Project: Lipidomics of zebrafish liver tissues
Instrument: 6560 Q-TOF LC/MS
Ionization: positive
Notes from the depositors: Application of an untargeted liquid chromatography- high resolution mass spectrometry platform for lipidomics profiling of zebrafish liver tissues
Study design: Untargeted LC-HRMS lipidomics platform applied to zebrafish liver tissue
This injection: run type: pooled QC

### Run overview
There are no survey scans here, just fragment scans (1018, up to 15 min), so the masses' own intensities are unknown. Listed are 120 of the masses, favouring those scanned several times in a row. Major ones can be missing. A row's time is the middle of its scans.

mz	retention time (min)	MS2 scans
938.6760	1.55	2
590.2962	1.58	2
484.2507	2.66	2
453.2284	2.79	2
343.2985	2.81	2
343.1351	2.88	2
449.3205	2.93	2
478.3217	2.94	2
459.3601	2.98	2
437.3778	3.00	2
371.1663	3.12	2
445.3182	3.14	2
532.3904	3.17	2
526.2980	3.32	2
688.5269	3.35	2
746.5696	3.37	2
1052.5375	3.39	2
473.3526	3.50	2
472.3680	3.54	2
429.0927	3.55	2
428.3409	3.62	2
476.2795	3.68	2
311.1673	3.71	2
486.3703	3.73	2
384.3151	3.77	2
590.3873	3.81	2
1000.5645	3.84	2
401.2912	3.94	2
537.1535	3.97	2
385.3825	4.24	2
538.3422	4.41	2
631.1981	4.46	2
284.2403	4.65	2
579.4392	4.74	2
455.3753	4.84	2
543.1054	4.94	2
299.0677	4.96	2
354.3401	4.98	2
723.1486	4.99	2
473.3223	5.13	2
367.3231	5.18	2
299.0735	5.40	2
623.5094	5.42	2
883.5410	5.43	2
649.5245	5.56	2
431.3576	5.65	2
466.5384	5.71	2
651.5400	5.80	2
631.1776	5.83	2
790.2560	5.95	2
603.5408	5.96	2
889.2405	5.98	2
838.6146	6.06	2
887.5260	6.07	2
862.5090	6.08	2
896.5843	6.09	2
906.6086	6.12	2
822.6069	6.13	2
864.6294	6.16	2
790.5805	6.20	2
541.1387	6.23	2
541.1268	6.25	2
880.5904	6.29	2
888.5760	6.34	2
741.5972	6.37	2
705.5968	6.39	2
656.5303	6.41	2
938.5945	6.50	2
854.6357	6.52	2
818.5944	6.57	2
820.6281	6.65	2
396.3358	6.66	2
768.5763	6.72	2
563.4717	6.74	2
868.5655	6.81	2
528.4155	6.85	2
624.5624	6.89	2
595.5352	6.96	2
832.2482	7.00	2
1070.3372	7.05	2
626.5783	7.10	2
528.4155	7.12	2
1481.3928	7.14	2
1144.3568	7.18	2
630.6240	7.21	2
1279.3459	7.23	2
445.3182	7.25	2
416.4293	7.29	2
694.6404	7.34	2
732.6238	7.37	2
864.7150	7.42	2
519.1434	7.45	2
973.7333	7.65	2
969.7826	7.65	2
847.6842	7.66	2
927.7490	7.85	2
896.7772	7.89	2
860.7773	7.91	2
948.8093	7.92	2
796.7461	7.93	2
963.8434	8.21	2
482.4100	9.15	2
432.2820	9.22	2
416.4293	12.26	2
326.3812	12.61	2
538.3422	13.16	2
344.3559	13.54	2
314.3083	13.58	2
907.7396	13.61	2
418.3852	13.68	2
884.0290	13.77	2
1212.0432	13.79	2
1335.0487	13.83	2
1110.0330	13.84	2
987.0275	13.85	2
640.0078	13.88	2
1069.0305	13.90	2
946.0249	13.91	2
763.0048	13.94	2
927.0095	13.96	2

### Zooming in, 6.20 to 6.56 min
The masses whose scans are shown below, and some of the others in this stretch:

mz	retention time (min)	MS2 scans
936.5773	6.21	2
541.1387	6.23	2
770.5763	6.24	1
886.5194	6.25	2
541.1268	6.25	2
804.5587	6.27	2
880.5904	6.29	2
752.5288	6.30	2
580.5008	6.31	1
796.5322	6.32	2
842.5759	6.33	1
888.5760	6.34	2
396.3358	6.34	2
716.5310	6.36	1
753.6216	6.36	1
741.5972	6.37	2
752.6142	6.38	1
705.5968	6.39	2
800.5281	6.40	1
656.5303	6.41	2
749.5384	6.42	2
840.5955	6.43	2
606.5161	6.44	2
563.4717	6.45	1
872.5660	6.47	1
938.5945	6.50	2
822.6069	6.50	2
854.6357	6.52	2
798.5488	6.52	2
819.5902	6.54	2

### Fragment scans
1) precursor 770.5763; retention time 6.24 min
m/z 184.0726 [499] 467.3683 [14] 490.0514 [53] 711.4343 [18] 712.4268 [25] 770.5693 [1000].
Tentative composition C43H81NO8P+. Likely class: Glycerophospholipids.
Assigned peaks:
  184.0726 C5H15NO4P+
  770.5693 C43H81NO8P+ (precursor)

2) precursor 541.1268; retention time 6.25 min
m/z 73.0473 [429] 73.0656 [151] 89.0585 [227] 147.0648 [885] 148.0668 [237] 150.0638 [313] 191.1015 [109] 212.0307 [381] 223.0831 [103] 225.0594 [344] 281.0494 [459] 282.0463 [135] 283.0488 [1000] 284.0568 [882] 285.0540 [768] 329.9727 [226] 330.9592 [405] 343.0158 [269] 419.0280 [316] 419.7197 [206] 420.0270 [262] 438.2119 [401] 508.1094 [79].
By mass alone: 89.0585 C4H9O2+, 73.0656 C4H9O+. Possible markers: 89.0585 (polyethylene glycol unit). Formula: undetermined. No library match.

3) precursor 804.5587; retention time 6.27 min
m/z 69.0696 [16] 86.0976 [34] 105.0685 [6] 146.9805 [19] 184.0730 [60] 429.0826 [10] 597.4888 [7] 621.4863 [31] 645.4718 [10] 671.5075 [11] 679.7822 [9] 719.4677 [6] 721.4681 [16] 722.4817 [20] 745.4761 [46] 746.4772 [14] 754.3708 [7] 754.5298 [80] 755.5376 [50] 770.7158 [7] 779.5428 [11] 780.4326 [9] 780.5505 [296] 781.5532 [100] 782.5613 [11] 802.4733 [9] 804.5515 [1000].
Tentative composition C46H79NO8P+.

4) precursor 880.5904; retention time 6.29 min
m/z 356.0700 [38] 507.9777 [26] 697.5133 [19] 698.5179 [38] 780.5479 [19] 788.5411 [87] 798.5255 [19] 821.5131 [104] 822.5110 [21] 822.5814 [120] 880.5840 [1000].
Tentative composition C50H84NNaO8P+.
Assigned peaks:
  821.5131 C47H75NaO8P+
  822.5110 C47H76NaO8P+•
  880.5840 C50H84NNaO8P+ (precursor)

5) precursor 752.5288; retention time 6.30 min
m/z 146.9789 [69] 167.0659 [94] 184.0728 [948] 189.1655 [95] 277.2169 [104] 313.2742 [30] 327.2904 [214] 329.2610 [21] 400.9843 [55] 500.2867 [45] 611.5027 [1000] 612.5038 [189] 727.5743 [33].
Ion formula C42H75NO8P+; adduct and structure open. Likely class: Glycerophospholipids.
Assigned peaks:
  184.0728 C5H15NO4P+
  277.2169 C18H29O2+
  327.2904 C20H39O3+
  611.5027 C40H67O4+

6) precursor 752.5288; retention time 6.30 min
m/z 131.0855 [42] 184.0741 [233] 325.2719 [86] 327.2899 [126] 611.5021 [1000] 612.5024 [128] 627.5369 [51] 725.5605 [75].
Ion formula C42H75NO8P+; adduct and structure open. Likely class: Glycerophospholipids.
Assigned peaks:
  131.0855 C10H11+
  184.0741 C5H15NO4P+
  325.2719 C20H37O3+
  327.2899 C20H39O3+
  611.5021 C40H67O4+
  627.5369 C41H71O4+

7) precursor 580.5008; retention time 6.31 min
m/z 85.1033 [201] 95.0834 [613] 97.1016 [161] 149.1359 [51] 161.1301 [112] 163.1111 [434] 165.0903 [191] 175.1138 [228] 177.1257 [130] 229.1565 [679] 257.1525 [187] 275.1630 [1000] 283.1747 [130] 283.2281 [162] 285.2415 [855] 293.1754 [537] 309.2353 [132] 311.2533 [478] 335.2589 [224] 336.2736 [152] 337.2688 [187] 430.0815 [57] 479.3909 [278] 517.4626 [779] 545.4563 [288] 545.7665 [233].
The fragments point to diacylglycerol: DG 14:0_18:3, C35H62O5, [M+NH4]+.
Assigned peaks:
  97.1016 C7H13+
  163.1111 C11H15O+
  165.0903 C10H13O2+
  257.1525 C17H21O2+
  275.1630 C17H23O3+
  283.2281 C17H31O3+
  285.2415 C17H33O3+
  293.1754 C17H25O4+
  335.2589 C21H35O3+
  336.2736 C17H38NO5+
  517.4626 C34H61O3+
  545.4563 C35H61O4+

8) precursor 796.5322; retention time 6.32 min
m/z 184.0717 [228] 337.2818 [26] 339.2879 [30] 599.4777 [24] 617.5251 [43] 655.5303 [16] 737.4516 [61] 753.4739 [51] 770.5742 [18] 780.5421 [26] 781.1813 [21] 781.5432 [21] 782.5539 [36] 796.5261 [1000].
A weak lead: PC 34:2, C42H80NO8P, [M+K]+. This ion alone may not settle the call.
Assigned peaks:
  339.2879 C21H39O3+
  737.4516 C39H71KO8P+
  753.4739 C39H73KNO8P+•
  796.5261 C42H80KNO8P+ (precursor)

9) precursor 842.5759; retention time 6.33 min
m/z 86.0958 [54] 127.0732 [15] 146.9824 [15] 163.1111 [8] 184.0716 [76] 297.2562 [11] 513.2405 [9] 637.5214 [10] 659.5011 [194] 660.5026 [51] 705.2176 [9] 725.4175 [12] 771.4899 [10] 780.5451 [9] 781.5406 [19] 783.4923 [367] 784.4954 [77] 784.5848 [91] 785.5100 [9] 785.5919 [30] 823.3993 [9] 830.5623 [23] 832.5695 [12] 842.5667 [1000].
Ion C47H82NNaO8P+, likely [M+Na]+ of C47H82NO8P; structure open. Likely class: Glycerophospholipids.
Assigned peaks:
  86.0958 C5H12N+
  146.9824 C2H5NaO4P+
  783.4923 C44H73NaO8P+
  842.5667 C47H82NNaO8P+ (precursor)

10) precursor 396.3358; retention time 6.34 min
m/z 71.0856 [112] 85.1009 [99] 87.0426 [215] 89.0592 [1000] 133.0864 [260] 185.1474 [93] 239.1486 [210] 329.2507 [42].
Ion C20H46NO6+, likely [M+NH4]+ of C20H42O6; structure open. Likely class: Organooxygen compounds.
Structure candidates for C20H42O6 [M+NH4]+, most likely first:
  2-[2-[2-[2-(2-decoxyethoxy)ethoxy]ethoxy]ethoxy]ethanol, CCCCCCCCCCOCCOCCOCCOCCOCCO: 0.52
  CCCCC(C)CCCCOCCOCCOCCOCCOCCO: 0.06
  CCCCCCC(C)CCOCCOCCOCCOCCOCCO: 0.05
  CC(C)CCCCCCCOCCOCCOCCOCCOCCO: 0.04
  CCCCCC(C)CCCOCCOCCOCCOCCOCCO: 0.04
  something else: 0.29
Assigned peaks:
  71.0856 C5H11+
  85.1009 C6H13+
  89.0592 C4H9O2+
  133.0864 C6H13O3+
  239.1486 C10H23O6+

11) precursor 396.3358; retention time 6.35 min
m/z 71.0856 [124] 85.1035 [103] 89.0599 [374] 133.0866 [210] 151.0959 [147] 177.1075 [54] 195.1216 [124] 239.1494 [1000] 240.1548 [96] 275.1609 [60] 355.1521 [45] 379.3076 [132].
[M+NH4]+ of C20H42O6; a weak lead is 2-[2-[2-[2-(2-decoxyethoxy)ethoxy]ethoxy]ethoxy]ethanol, CCCCCCCCCCOCCOCCOCCOCCOCCO or something close to it. Likely class: Organooxygen compounds.
Structure candidates for C20H42O6 [M+NH4]+, most likely first:
  2-[2-[2-[2-(2-decoxyethoxy)ethoxy]ethoxy]ethoxy]ethanol, CCCCCCCCCCOCCOCCOCCOCCOCCO: 0.34
  CCCCC(C)CCCCOCCOCCOCCOCCOCCO: 0.06
  CCCCCC(CCC)COCCOCCOCCOCCOCCO: 0.04
  something else: 0.56
Assigned peaks:
  71.0856 C5H11+
  89.0599 C4H9O2+
  133.0866 C6H13O3+
  151.0959 C6H15O4+
  195.1216 C8H19O5+
  239.1494 C10H23O6+

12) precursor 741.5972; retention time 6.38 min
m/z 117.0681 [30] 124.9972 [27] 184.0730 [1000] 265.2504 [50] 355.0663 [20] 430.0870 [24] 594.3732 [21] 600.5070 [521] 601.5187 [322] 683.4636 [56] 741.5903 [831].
Tentative composition C42H82N2O6P+.
Assigned peaks:
  184.0730 C5H15NO4P+
  741.5903 C42H82N2O6P+ (precursor)

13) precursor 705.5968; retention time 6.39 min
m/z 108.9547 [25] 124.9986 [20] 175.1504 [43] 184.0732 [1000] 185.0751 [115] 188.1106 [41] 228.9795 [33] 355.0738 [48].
Fragments are those of a sphingomyelin. Mass fits SM 34:0;O2, C39H81N2O6P, as [M+H]+.
Assigned peaks:
  184.0732 C5H15NO4P+

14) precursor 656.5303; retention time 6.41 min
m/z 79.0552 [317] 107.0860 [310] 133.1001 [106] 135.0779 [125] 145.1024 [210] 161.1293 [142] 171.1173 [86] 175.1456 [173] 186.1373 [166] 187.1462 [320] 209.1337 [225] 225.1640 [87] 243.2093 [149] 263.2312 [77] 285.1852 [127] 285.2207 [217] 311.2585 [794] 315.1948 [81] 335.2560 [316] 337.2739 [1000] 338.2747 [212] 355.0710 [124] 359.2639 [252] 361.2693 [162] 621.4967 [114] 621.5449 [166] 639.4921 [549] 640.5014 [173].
Ion formula C41H70NO5+; adduct and structure open. Likely class: Glycerolipids.
Assigned peaks:
  107.0860 C8H11+
  133.1001 C10H13+
  171.1173 C13H15+
  209.1337 C16H17+
  225.1640 C17H21+
  243.2093 C18H27+
  285.1852 C19H25O2+
  285.2207 C20H29O+
  311.2585 C19H35O3+
  315.1948 C20H27O3+
  335.2560 C21H35O3+
  337.2739 C21H37O3+
  640.5014 C41H68O5+•

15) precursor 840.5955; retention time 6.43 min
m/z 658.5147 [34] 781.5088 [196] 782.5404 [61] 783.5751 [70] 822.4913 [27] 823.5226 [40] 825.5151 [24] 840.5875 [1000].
A weak lead: PC O-40:7, C48H84NO7P, [M+Na]+. This ion alone may not settle the call.
Assigned peaks:
  781.5088 C45H75NaO7P+
  782.5404 C45H78NNaO6P+
  840.5875 C48H84NNaO7P+ (precursor)

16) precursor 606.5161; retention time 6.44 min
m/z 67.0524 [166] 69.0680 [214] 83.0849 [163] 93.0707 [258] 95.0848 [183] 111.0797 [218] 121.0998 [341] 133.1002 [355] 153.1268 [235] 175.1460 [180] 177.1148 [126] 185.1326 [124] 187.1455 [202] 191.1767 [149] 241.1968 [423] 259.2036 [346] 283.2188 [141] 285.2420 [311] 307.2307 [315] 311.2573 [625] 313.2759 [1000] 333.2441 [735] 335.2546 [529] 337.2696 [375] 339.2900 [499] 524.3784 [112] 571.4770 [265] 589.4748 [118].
Tentative composition C37H68NO5+. Likely class: Glycerolipids.
Assigned peaks:
  83.0849 C6H11+
  93.0707 C7H9+
  95.0848 C7H11+
  111.0797 C7H11O+
  133.1002 C10H13+
  153.1268 C10H17O+
  185.1326 C14H17+
  285.2420 C17H33O3+
  307.2307 C22H29N+•
  311.2573 C19H35O3+
  313.2759 C22H35N+•
  339.2900 C21H39O3+

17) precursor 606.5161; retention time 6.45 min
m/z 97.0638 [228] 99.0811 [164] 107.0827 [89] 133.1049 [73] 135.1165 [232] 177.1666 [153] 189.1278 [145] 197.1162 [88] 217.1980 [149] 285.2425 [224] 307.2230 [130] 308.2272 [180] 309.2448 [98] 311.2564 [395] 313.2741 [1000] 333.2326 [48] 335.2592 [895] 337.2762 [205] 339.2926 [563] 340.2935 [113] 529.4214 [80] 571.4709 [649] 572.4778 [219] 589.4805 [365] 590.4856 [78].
diacylglycerol; DG 34:4; C37H64O5; [M+NH4]+.
Assigned peaks:
  97.0638 C6H9O+
  99.0811 C6H11O+
  135.1165 C10H15+
  189.1278 C13H17O+
  197.1162 C11H17O3+
  285.2425 C17H33O3+
  311.2564 C19H35O3+
  313.2741 C19H37O3+
  335.2592 C21H35O3+
  529.4214 C34H57O4+
  571.4709 C37H63O4+
  572.4778 C37H64O4+•
  589.4805 C37H65O5+

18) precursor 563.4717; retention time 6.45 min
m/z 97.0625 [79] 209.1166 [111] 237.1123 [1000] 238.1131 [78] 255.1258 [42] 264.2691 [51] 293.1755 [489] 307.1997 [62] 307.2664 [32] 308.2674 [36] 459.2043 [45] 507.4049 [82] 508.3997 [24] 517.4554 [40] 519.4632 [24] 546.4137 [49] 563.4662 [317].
Ion C35H63O5+, likely [M+H]+ of C35H62O5; structure open. A better scan would help confirm this.
Assigned peaks:
  209.1166 C12H17O3+
  237.1123 C13H17O4+
  293.1755 C17H25O4+
  507.4049 C31H55O5+
  563.4662 C35H63O5+ (precursor)

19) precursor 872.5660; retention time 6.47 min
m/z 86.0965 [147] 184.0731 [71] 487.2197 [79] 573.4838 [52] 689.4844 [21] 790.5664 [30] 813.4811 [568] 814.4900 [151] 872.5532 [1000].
Precursor loses C3H9N to 813.4811. By mass alone: 86.0965 C5H12N+. Formula: undetermined. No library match.

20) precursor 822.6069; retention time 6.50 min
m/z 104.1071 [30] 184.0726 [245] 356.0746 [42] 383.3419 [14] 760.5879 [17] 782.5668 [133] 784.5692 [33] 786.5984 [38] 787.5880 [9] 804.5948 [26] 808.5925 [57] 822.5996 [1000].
Ion formula C47H85NO8P+; adduct and structure open. Likely class: Glycerophospholipids.
Assigned peaks:
  104.1071 C5H14NO+
  184.0726 C5H15NO4P+
  782.5668 C44H81NO8P+
  822.5996 C47H85NO8P+ (precursor)

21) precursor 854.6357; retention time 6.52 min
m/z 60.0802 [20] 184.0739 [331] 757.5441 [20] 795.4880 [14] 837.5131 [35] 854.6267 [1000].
Likely the lipid PC 40:4;O (C48H88NO9P, [M+H]+).
Assigned peaks:
  60.0802 C3H10N+
  184.0739 C5H15NO4P+
  854.6267 C48H89NO9P+ (precursor)

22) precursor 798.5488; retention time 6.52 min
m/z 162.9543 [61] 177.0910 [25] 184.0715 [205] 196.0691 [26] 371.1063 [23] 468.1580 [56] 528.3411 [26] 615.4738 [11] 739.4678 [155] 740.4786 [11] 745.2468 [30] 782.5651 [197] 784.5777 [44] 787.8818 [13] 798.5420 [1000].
Ion formula C42H82KNO8P+; adduct and structure open. A better scan would help confirm this.

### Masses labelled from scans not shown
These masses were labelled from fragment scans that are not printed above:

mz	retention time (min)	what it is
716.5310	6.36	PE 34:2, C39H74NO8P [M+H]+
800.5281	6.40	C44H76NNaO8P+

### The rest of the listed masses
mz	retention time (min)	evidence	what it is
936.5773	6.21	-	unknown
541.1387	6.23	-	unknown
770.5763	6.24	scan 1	tentatively C43H81NO8P+
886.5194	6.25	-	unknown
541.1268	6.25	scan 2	unknown
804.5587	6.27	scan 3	tentatively C46H79NO8P+
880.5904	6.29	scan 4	tentatively C50H84NNaO8P+
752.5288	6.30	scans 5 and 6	C42H75NO8P+
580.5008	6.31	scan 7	DG 14:0_18:3, C35H62O5 [M+NH4]+
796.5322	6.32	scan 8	tentatively PC 34:2, C42H80NO8P [M+K]+
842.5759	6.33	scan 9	probably C47H82NO8P [M+Na]+
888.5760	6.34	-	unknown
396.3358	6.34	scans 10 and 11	tentatively 2-[2-[2-[2-(2-decoxyethoxy)ethoxy]ethoxy]ethoxy]ethanol or an isomer, C20H42O6 [M+NH4]+, usually a lab contaminant
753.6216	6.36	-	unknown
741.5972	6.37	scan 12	tentatively C42H82N2O6P+
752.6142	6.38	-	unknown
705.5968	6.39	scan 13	SM 34:0;O2, C39H81N2O6P [M+H]+
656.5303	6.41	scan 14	C41H70NO5+
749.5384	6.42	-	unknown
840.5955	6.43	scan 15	tentatively PC O-40:7, C48H84NO7P [M+Na]+
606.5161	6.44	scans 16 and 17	DG 34:4, C37H64O5 [M+NH4]+
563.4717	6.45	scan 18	probably C35H62O5 [M+H]+
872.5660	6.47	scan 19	unknown
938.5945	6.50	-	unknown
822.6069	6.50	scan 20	C47H85NO8P+
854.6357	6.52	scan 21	likely PC 40:4;O, C48H88NO9P [M+H]+
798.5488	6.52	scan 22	probably C42H82KNO8P+
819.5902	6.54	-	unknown